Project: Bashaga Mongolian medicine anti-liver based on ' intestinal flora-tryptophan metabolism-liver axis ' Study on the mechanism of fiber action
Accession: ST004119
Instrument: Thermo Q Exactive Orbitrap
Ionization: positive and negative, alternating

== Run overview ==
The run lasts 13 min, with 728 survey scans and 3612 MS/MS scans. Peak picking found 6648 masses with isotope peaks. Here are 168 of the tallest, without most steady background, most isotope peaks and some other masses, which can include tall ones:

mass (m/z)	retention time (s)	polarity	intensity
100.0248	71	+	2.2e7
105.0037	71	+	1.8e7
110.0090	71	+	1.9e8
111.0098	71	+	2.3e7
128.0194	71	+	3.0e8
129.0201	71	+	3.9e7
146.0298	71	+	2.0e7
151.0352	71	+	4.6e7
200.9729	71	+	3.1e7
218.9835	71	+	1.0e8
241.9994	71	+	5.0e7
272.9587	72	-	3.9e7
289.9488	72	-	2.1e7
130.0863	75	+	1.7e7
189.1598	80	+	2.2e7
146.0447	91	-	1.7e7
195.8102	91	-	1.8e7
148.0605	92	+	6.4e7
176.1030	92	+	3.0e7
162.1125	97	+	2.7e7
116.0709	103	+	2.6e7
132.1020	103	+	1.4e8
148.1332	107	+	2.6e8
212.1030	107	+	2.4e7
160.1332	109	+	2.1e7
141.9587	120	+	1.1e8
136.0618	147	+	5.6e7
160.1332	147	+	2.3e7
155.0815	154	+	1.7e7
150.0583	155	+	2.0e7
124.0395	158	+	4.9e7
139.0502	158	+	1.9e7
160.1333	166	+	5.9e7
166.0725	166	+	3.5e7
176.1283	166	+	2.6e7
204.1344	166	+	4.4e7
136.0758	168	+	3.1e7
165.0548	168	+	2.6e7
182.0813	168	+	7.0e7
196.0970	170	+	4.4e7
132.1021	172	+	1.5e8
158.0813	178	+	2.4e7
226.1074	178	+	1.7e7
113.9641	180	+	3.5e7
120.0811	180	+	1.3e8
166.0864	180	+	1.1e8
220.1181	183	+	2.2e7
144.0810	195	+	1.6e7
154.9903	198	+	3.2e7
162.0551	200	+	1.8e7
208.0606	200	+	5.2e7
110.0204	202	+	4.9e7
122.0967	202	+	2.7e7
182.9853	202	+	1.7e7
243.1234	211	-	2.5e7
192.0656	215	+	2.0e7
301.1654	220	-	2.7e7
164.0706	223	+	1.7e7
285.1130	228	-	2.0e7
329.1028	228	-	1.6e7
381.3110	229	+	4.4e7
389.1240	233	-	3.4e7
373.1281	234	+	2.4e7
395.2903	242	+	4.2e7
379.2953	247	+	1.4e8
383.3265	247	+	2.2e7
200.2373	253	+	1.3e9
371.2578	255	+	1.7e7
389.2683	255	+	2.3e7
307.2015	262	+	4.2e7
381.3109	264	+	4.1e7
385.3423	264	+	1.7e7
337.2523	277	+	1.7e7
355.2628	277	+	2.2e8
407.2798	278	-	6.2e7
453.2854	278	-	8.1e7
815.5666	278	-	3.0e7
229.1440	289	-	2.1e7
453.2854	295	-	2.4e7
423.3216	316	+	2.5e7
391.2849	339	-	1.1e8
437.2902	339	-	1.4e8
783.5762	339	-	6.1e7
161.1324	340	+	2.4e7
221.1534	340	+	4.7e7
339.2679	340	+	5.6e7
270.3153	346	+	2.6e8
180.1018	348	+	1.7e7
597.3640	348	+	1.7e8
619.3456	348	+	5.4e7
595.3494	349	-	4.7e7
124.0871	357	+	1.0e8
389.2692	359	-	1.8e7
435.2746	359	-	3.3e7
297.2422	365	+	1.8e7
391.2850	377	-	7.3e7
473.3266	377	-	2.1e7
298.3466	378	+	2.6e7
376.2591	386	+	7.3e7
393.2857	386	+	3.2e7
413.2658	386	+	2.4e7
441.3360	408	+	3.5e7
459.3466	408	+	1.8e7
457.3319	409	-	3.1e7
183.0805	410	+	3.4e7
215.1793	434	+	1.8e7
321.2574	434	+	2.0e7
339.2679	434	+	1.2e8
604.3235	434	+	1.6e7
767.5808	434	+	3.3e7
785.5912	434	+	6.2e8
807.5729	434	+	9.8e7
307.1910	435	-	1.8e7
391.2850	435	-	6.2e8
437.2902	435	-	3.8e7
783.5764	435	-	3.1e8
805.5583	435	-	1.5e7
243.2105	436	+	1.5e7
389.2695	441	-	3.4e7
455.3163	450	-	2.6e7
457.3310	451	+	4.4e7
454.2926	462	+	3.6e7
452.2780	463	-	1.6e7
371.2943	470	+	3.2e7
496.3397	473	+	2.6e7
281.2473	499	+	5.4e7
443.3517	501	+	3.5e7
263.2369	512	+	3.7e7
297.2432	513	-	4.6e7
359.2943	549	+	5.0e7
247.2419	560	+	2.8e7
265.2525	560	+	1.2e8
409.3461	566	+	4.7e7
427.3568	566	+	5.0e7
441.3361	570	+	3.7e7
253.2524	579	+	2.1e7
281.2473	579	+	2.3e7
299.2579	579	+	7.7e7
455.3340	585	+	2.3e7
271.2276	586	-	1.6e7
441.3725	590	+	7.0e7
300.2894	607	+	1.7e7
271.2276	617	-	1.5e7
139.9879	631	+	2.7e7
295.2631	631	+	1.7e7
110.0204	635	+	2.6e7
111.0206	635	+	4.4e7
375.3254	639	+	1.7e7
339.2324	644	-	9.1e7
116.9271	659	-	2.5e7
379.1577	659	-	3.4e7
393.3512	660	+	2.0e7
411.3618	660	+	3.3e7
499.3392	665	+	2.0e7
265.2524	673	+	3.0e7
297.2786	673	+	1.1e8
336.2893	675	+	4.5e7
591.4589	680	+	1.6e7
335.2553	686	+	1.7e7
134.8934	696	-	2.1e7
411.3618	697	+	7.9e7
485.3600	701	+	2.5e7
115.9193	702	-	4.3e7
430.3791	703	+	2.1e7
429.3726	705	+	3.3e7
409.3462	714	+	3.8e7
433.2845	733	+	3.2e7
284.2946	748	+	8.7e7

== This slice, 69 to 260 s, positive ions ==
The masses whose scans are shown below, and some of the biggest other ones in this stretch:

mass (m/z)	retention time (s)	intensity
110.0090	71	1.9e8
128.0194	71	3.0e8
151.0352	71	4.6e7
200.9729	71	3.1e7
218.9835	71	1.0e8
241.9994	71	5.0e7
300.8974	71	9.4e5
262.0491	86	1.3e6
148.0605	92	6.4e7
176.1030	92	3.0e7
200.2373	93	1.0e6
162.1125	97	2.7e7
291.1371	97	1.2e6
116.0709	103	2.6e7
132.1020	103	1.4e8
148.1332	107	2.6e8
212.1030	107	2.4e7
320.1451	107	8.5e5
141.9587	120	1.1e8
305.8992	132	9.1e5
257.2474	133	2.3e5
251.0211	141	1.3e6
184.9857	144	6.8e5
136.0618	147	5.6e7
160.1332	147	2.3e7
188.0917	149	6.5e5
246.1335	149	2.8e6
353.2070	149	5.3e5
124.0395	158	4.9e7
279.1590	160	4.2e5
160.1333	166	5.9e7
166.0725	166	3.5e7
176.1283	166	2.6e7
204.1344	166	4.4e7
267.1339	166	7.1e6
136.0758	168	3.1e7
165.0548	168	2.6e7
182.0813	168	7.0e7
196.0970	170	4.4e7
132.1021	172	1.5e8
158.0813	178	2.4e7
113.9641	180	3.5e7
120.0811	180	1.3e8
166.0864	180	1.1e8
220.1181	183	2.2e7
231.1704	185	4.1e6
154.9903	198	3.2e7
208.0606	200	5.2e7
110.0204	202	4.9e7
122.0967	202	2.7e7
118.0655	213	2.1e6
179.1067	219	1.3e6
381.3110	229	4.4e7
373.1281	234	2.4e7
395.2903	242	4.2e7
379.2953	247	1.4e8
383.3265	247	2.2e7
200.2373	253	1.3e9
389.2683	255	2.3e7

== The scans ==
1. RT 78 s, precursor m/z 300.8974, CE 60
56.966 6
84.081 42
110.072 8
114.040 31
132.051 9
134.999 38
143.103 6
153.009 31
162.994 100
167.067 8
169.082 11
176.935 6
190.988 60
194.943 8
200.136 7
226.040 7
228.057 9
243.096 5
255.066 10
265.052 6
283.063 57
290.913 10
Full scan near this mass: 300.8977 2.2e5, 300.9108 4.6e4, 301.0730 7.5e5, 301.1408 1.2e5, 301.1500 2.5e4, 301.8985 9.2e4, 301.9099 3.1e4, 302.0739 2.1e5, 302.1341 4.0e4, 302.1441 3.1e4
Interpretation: Small ions: 84.081 C5H10N+. The spectrum may be mixed.

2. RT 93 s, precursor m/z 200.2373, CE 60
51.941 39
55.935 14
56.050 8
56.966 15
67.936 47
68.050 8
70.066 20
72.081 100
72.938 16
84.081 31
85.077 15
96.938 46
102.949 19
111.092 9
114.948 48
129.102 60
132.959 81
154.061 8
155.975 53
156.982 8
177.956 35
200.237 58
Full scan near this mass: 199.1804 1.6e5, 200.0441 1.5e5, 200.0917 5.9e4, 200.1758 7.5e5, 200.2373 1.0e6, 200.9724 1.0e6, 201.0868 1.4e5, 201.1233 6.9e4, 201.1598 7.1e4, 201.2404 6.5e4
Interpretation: Tentative composition C13H30N+. Some main peaks are unassigned, so the spectrum may be mixed. The spectrum may be mixed.

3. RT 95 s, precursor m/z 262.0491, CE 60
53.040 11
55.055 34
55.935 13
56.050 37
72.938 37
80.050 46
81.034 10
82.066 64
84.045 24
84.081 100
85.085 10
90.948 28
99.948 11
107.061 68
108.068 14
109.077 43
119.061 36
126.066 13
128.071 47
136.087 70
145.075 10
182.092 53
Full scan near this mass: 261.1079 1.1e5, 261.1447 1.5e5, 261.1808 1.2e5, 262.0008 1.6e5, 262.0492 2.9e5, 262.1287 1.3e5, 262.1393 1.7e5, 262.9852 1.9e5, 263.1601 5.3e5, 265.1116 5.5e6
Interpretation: Likely formula C8H11N3O5S ([M+H]+, ion C8H12N3O5S+). The spectrum may be mixed.
Peaks: 53.040 = C4H5+; 55.055 = C4H7+; 56.050 = C3H6N+; 80.050 = C5H6N+; 81.034 = C5H5O+; 82.066 = C5H8N+; 84.045 = C4H6NO+; 84.081 = C5H10N+; 107.061 = C6H7N2+; 108.068 = C6H8N2+•; 109.077 = C6H9N2+; 119.061 = C7H7N2+; 126.066 = C5H8N3O+; 128.071 = C6H10NO2+; 136.087 = C7H10N3+

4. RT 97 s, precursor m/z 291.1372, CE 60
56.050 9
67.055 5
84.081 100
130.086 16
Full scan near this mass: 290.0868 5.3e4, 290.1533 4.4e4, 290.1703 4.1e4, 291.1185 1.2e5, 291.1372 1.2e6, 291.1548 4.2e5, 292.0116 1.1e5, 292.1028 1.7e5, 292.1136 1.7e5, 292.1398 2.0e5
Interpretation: Tentative composition C11H20N3O6+. The selected precursor is its M+1 isotope peak.

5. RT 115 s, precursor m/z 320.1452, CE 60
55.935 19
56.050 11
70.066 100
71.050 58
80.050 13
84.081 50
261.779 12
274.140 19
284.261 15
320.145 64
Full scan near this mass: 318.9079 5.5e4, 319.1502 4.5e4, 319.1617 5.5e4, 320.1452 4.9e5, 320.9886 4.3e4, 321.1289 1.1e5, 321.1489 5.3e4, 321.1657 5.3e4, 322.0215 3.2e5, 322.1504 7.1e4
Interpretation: Losses from the precursor: CH2O2 to 274.140. Small ions: 84.081 C5H10N+.

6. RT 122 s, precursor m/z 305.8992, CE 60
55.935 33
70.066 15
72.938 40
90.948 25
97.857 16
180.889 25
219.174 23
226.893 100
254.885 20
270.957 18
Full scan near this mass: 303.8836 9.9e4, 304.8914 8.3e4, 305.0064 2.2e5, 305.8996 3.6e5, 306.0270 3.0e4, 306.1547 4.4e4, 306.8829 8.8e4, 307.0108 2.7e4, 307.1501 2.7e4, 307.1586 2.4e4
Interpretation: Likely inorganic or metal-containing ion.

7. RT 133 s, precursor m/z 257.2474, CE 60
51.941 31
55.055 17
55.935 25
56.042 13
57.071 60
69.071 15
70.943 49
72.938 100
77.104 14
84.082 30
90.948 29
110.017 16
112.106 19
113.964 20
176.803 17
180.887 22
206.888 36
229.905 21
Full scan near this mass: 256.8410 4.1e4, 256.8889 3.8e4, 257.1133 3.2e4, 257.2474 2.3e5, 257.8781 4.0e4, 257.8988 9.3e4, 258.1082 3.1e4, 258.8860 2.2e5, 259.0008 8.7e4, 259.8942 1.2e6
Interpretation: Small ions: 69.071 C5H9+. The spectrum may be mixed.

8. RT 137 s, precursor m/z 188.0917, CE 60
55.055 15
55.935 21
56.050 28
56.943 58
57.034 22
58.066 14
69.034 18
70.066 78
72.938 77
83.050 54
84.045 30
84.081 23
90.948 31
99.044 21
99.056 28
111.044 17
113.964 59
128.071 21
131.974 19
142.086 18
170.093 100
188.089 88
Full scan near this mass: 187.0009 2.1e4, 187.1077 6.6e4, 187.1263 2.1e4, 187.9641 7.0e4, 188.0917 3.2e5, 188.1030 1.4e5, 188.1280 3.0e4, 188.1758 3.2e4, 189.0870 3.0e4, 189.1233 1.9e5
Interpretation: Losses from the precursor: CH2O2 to 142.086, C2H4O2 to 128.071, C5H8O4 to 56.050. Small ions: 128.071 C6H10NO2+, 99.044 C5H7O2+, 84.081 C5H10N+, 84.045 C4H6NO+, 83.050 C5H7O+, 70.066 C4H8N+.

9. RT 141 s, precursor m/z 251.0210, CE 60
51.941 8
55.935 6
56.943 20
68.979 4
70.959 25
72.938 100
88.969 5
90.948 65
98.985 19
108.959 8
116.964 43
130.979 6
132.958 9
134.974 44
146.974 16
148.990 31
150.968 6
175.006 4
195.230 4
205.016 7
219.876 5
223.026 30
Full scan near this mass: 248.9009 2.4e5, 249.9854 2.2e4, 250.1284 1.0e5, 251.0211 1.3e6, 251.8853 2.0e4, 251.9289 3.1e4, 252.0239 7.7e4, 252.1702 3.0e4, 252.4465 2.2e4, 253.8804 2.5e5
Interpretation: Likely inorganic or metal-containing ion.

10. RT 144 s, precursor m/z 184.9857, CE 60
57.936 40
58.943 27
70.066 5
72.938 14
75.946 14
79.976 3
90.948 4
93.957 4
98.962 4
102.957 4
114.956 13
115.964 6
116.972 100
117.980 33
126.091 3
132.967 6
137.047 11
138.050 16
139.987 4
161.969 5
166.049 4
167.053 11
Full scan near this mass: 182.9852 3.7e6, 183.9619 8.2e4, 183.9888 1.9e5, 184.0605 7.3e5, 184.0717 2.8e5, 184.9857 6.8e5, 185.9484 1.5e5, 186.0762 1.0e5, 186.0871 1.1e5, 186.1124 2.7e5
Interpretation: Likely inorganic or metal-containing ion.

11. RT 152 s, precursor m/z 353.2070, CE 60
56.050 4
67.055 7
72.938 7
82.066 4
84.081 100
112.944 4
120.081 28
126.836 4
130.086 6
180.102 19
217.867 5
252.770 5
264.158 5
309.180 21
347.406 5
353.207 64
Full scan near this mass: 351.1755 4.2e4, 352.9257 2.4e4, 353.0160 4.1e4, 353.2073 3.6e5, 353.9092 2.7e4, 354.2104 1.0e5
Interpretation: Tentative composition C18H29N2O5+.
Peaks: 67.055 = C5H7+; 82.066 = C5H8N+; 84.081 = C5H10N+; 120.081 = C8H10N+; 130.086 = C6H12NO2+; 180.102 = C10H14NO2+; 353.207 = C18H29N2O5+ precursor

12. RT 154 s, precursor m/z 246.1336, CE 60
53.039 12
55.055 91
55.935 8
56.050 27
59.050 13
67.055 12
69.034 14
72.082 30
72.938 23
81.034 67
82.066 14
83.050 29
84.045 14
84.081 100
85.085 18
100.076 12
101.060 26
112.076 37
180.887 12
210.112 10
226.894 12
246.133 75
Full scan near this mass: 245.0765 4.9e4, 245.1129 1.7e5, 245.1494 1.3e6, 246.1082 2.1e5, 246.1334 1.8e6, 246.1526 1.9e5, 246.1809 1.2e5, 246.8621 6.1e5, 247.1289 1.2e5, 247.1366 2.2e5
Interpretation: Losses from the precursor: C6H10O4 to 100.076, C6H10O5 to 84.081. Small ions: 112.076 C6H10NO+, 101.060 C5H9O2+, 100.076 C5H10NO+, 84.081 C5H10N+, 84.045 C4H6NO+, 83.050 C5H7O+, 82.066 C5H8N+, 81.034 C5H5O+, 72.082 C4H10N+, 69.034 C4H5O+.

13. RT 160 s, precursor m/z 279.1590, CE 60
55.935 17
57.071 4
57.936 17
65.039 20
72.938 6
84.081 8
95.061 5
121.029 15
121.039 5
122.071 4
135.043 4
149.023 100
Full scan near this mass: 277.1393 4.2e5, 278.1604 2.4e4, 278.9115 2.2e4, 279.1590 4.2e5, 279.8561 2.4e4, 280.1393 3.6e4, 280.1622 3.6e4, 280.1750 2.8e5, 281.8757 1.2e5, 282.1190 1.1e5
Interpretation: Dibutyl phthalate, CCCCOC(=O)c1ccccc1C(=O)OCCCC or a close isomer (C16H22O4, [M+H]+). Class: Benzene and substituted derivatives.
Peaks: 57.071 = C4H9+; 65.039 = C5H5+; 121.029 = C7H5O2+; 149.023 = C8H5O3+

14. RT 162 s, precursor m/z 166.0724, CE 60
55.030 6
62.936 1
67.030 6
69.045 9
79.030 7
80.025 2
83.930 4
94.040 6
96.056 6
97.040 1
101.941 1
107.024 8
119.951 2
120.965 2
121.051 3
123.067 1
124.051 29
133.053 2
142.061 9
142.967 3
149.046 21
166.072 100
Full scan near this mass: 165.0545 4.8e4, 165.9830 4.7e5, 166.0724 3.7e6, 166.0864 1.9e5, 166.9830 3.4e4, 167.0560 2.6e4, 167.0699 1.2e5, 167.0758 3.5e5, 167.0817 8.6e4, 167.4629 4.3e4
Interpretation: Likely formula C6H7N5O ([M+H]+, ion C6H8N5O+).
Peaks: 55.030 = C2H3N2+; 67.030 = C3H3N2+ (C3H5N3O lost); 69.045 = C3H5N2+ (C3H3N3O lost); 79.030 = C4H3N2+ (C2H5N3O lost); 80.025 = C3H2N3+ (C3H6N2O lost); 94.040 = C4H4N3+ (C2H4N2O lost); 96.056 = C4H6N3+ (C2H2N2O lost); 107.024 = C5H3N2O+ (CH5N3 lost); 121.051 = C5H5N4+ (CH3NO lost); 123.067 = C5H7N4+ (HNCO lost); 124.051 = C5H6N3O+ (CH2N2 lost); 149.046 = C6H5N4O+ (NH3 lost); 166.072 = C6H8N5O+ precursor
Possible structures for C6H7N5O [M+H]+ (probability): 7-MeG, Cn1cnc2nc(N)nc(O)c21 24%; 9-Methylguanine, Cn1cnc2c(O)nc(N)nc21 5%; other 71%

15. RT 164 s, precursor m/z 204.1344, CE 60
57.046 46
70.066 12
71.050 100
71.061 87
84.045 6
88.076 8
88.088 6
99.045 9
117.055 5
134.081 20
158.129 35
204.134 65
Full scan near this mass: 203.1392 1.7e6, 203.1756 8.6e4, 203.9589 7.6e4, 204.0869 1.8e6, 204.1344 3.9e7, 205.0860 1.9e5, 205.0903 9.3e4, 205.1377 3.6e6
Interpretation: Likely formula C8H17N3O3 ([M+H]+, ion C8H18N3O3+). Class: Hydroxy acids and derivatives.
Peaks: 57.046 = C2H5N2+; 70.066 = C4H8N+; 71.050 = C4H7O+; 71.061 = C3H7N2+; 84.045 = C4H6NO+; 88.076 = C4H10NO+; 88.088 = C3H10N3+; 99.045 = C5H7O2+; 117.055 = C5H9O3+ (C3H9N3 lost); 134.081 = C5H12NO3+ (C3H6N2 lost); 158.129 = C7H16N3O+ (CH2O2 lost); 204.134 = C8H18N3O3+ precursor
Possible structures for C8H17N3O3 [M+H]+ (probability): CN=C(NC)NCCCC(O)C(=O)O (in silico) 19%; other 81%

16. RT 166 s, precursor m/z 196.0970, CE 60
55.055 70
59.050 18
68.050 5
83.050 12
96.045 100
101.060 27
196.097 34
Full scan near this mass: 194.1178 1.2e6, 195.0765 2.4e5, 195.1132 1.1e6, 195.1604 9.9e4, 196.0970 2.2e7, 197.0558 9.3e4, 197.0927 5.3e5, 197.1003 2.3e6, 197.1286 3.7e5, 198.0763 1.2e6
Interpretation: Composition C10H14NO3+; not identified further.
Peaks: 55.055 = C4H7+; 59.050 = C3H7O+; 68.050 = C4H6N+; 83.050 = C5H7O+; 96.045 = C5H6NO+; 101.060 = C5H9O2+ (C5H5NO lost); 196.097 = C10H14NO3+ precursor
Possible structures for C10H13NO3 [M+H]+ (probability): 5-(4-oxo-1-pyridinyl)pentanoic acid, O=C(O)CCCCn1ccc(=O)cc1 14%; O=C([O-])CCCC[n+]1cccc(O)c1 (in silico) 3%; other 83%

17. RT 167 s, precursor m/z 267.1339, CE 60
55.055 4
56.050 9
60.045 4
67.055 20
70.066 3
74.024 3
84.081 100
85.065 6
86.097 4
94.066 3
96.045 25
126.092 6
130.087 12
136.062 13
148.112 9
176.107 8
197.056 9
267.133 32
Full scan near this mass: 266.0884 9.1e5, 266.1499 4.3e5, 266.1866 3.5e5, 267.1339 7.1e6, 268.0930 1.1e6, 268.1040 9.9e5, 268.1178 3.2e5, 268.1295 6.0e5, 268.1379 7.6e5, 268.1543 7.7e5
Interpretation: Composition C13H19N2O4+; not identified further. Class: Carboxylic acids and derivatives.
Peaks: 56.050 = C3H6N+; 60.045 = C2H6NO+; 67.055 = C5H7+; 84.081 = C5H10N+; 85.065 = C5H9O+; 96.045 = C5H6NO+; 126.092 = C7H12NO+; 130.087 = C6H12NO2+; 136.062 = C4H10NO4+; 148.112 = C10H14N+; 176.107 = C11H14NO+ (C2H5NO3 lost); 197.056 = C8H9N2O4+ (C5H10 lost); 267.133 = C13H19N2O4+ precursor
Possible structures for C13H18N2O4 [M+H]+ (probability): CC(=O)NC(CCCCn1ccc(=O)cc1)C(=O)O (in silico) 12%; CC(=O)NC(CCCC[n+]1cccc(O)c1)C(=O)[O-] (in silico) 3%; other 85%

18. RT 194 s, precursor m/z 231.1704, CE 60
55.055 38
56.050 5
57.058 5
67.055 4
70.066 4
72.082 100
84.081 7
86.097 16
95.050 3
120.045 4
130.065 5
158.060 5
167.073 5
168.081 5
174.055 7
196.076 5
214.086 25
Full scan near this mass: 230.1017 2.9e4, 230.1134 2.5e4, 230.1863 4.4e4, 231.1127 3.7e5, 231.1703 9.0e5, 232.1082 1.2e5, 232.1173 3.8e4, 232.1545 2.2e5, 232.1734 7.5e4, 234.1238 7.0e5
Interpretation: Tentatively Valylleucine, CC(C)CC(NC(=O)C(N)C(C)C)C(=O)O or a related isomer (C11H22N2O3, [M+H]+).
Peaks: 55.055 = C4H7+; 56.050 = C3H6N+; 67.055 = C5H7+; 72.082 = C4H10N+; 84.081 = C5H10N+; 86.097 = C5H12N+

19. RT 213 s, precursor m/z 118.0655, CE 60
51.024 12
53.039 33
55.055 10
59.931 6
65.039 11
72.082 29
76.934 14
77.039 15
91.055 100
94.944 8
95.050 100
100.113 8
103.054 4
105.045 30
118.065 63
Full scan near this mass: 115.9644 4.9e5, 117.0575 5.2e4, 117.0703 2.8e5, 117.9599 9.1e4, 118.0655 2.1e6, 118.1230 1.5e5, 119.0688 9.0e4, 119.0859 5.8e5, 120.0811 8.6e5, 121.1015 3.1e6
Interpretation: Tentative composition C8H8N+. May be an in-source fragment.

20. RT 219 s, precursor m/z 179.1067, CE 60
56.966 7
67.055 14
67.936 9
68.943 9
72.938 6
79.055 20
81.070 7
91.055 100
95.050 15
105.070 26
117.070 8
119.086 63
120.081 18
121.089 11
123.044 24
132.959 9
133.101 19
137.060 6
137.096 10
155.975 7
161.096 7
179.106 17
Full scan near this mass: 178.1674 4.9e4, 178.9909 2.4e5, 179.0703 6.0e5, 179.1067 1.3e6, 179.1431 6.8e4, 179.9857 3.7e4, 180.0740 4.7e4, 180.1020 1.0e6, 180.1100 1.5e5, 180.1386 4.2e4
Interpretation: Candidate ion formulas, none certain: C11H15O2+, score 0.94. Under C11H15O2+: assigned product ions: 161.096 C11H13O+, 137.096 C9H13O+, 137.060 C8H9O2+, 133.101 C10H13+, 123.044 C7H7O2+, 119.086 C9H11+, 117.070 C9H9+, 105.070 C8H9+, 95.050 C6H7O+, 91.055 C7H7+, 81.070 C6H9+, 79.055 C6H7+, 67.055 C5H7+. Losses from the precursor: CH2O2 to 133.101, C4H8 to 123.044, C2H4O2 to 119.086.

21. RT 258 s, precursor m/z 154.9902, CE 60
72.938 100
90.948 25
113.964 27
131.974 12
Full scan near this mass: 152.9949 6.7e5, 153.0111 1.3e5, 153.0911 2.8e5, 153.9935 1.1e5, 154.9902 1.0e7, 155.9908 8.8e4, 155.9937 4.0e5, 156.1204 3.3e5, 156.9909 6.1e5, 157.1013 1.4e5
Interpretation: Likely inorganic or metal-containing ion.

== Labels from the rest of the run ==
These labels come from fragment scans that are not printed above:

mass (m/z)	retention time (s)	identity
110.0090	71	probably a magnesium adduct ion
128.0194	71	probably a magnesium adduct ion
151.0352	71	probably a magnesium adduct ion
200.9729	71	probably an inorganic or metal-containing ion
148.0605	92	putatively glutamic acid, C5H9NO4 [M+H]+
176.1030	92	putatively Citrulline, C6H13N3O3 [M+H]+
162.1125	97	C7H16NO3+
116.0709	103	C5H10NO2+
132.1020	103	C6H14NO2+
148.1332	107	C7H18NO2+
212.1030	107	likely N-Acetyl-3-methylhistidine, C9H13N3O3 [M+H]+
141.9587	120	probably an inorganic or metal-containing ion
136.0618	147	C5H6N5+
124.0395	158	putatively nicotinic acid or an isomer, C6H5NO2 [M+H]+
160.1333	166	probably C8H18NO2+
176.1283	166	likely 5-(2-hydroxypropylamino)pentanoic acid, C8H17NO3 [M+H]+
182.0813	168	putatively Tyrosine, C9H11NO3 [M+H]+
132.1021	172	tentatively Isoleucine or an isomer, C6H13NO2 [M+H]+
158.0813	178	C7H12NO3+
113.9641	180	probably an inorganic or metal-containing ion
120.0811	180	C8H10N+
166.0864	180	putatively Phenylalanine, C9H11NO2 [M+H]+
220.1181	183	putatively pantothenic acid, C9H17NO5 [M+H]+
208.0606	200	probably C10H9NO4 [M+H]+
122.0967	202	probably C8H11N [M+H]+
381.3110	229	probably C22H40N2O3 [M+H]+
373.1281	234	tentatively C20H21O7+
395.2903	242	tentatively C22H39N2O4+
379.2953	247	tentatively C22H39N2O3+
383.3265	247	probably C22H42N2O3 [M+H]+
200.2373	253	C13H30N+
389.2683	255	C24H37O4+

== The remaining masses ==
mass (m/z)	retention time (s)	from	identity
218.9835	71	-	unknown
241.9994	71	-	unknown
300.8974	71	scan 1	unknown
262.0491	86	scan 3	probably C8H11N3O5S [M+H]+ (the spectrum may be mixed)
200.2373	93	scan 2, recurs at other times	tentatively C13H30N+ (the spectrum may be mixed) (perhaps background, or a peak's tail)
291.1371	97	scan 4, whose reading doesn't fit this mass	unknown
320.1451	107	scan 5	unknown
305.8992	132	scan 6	probably an inorganic or metal-containing ion
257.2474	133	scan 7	unknown
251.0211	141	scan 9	probably an inorganic or metal-containing ion
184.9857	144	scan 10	probably an inorganic or metal-containing ion
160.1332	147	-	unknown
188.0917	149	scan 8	unknown
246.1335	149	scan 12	unknown
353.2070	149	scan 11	tentatively C18H29N2O5+
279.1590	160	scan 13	Dibutyl phthalate or an isomer, C16H22O4 [M+H]+, usually a lab contaminant
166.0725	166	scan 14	probably C6H7N5O [M+H]+
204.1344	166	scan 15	probably C8H17N3O3 [M+H]+
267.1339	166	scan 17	C13H19N2O4+
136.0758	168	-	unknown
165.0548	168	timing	probably [M+H-NH3]+ of the molecule that gives 182.0813 (putatively Tyrosine)
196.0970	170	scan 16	C10H14NO3+
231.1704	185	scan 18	tentatively Valylleucine or an isomer, C11H22N2O3 [M+H]+
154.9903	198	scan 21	probably an inorganic or metal-containing ion
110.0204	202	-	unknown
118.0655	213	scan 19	tentatively C8H8N+
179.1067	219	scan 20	unknown

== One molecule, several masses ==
- At 168 s, 2 masses probably come from one molecule, putatively Tyrosine (C9H11NO3): 182.0813 [M+H]+ and 165.0548 [M+H-NH3]+.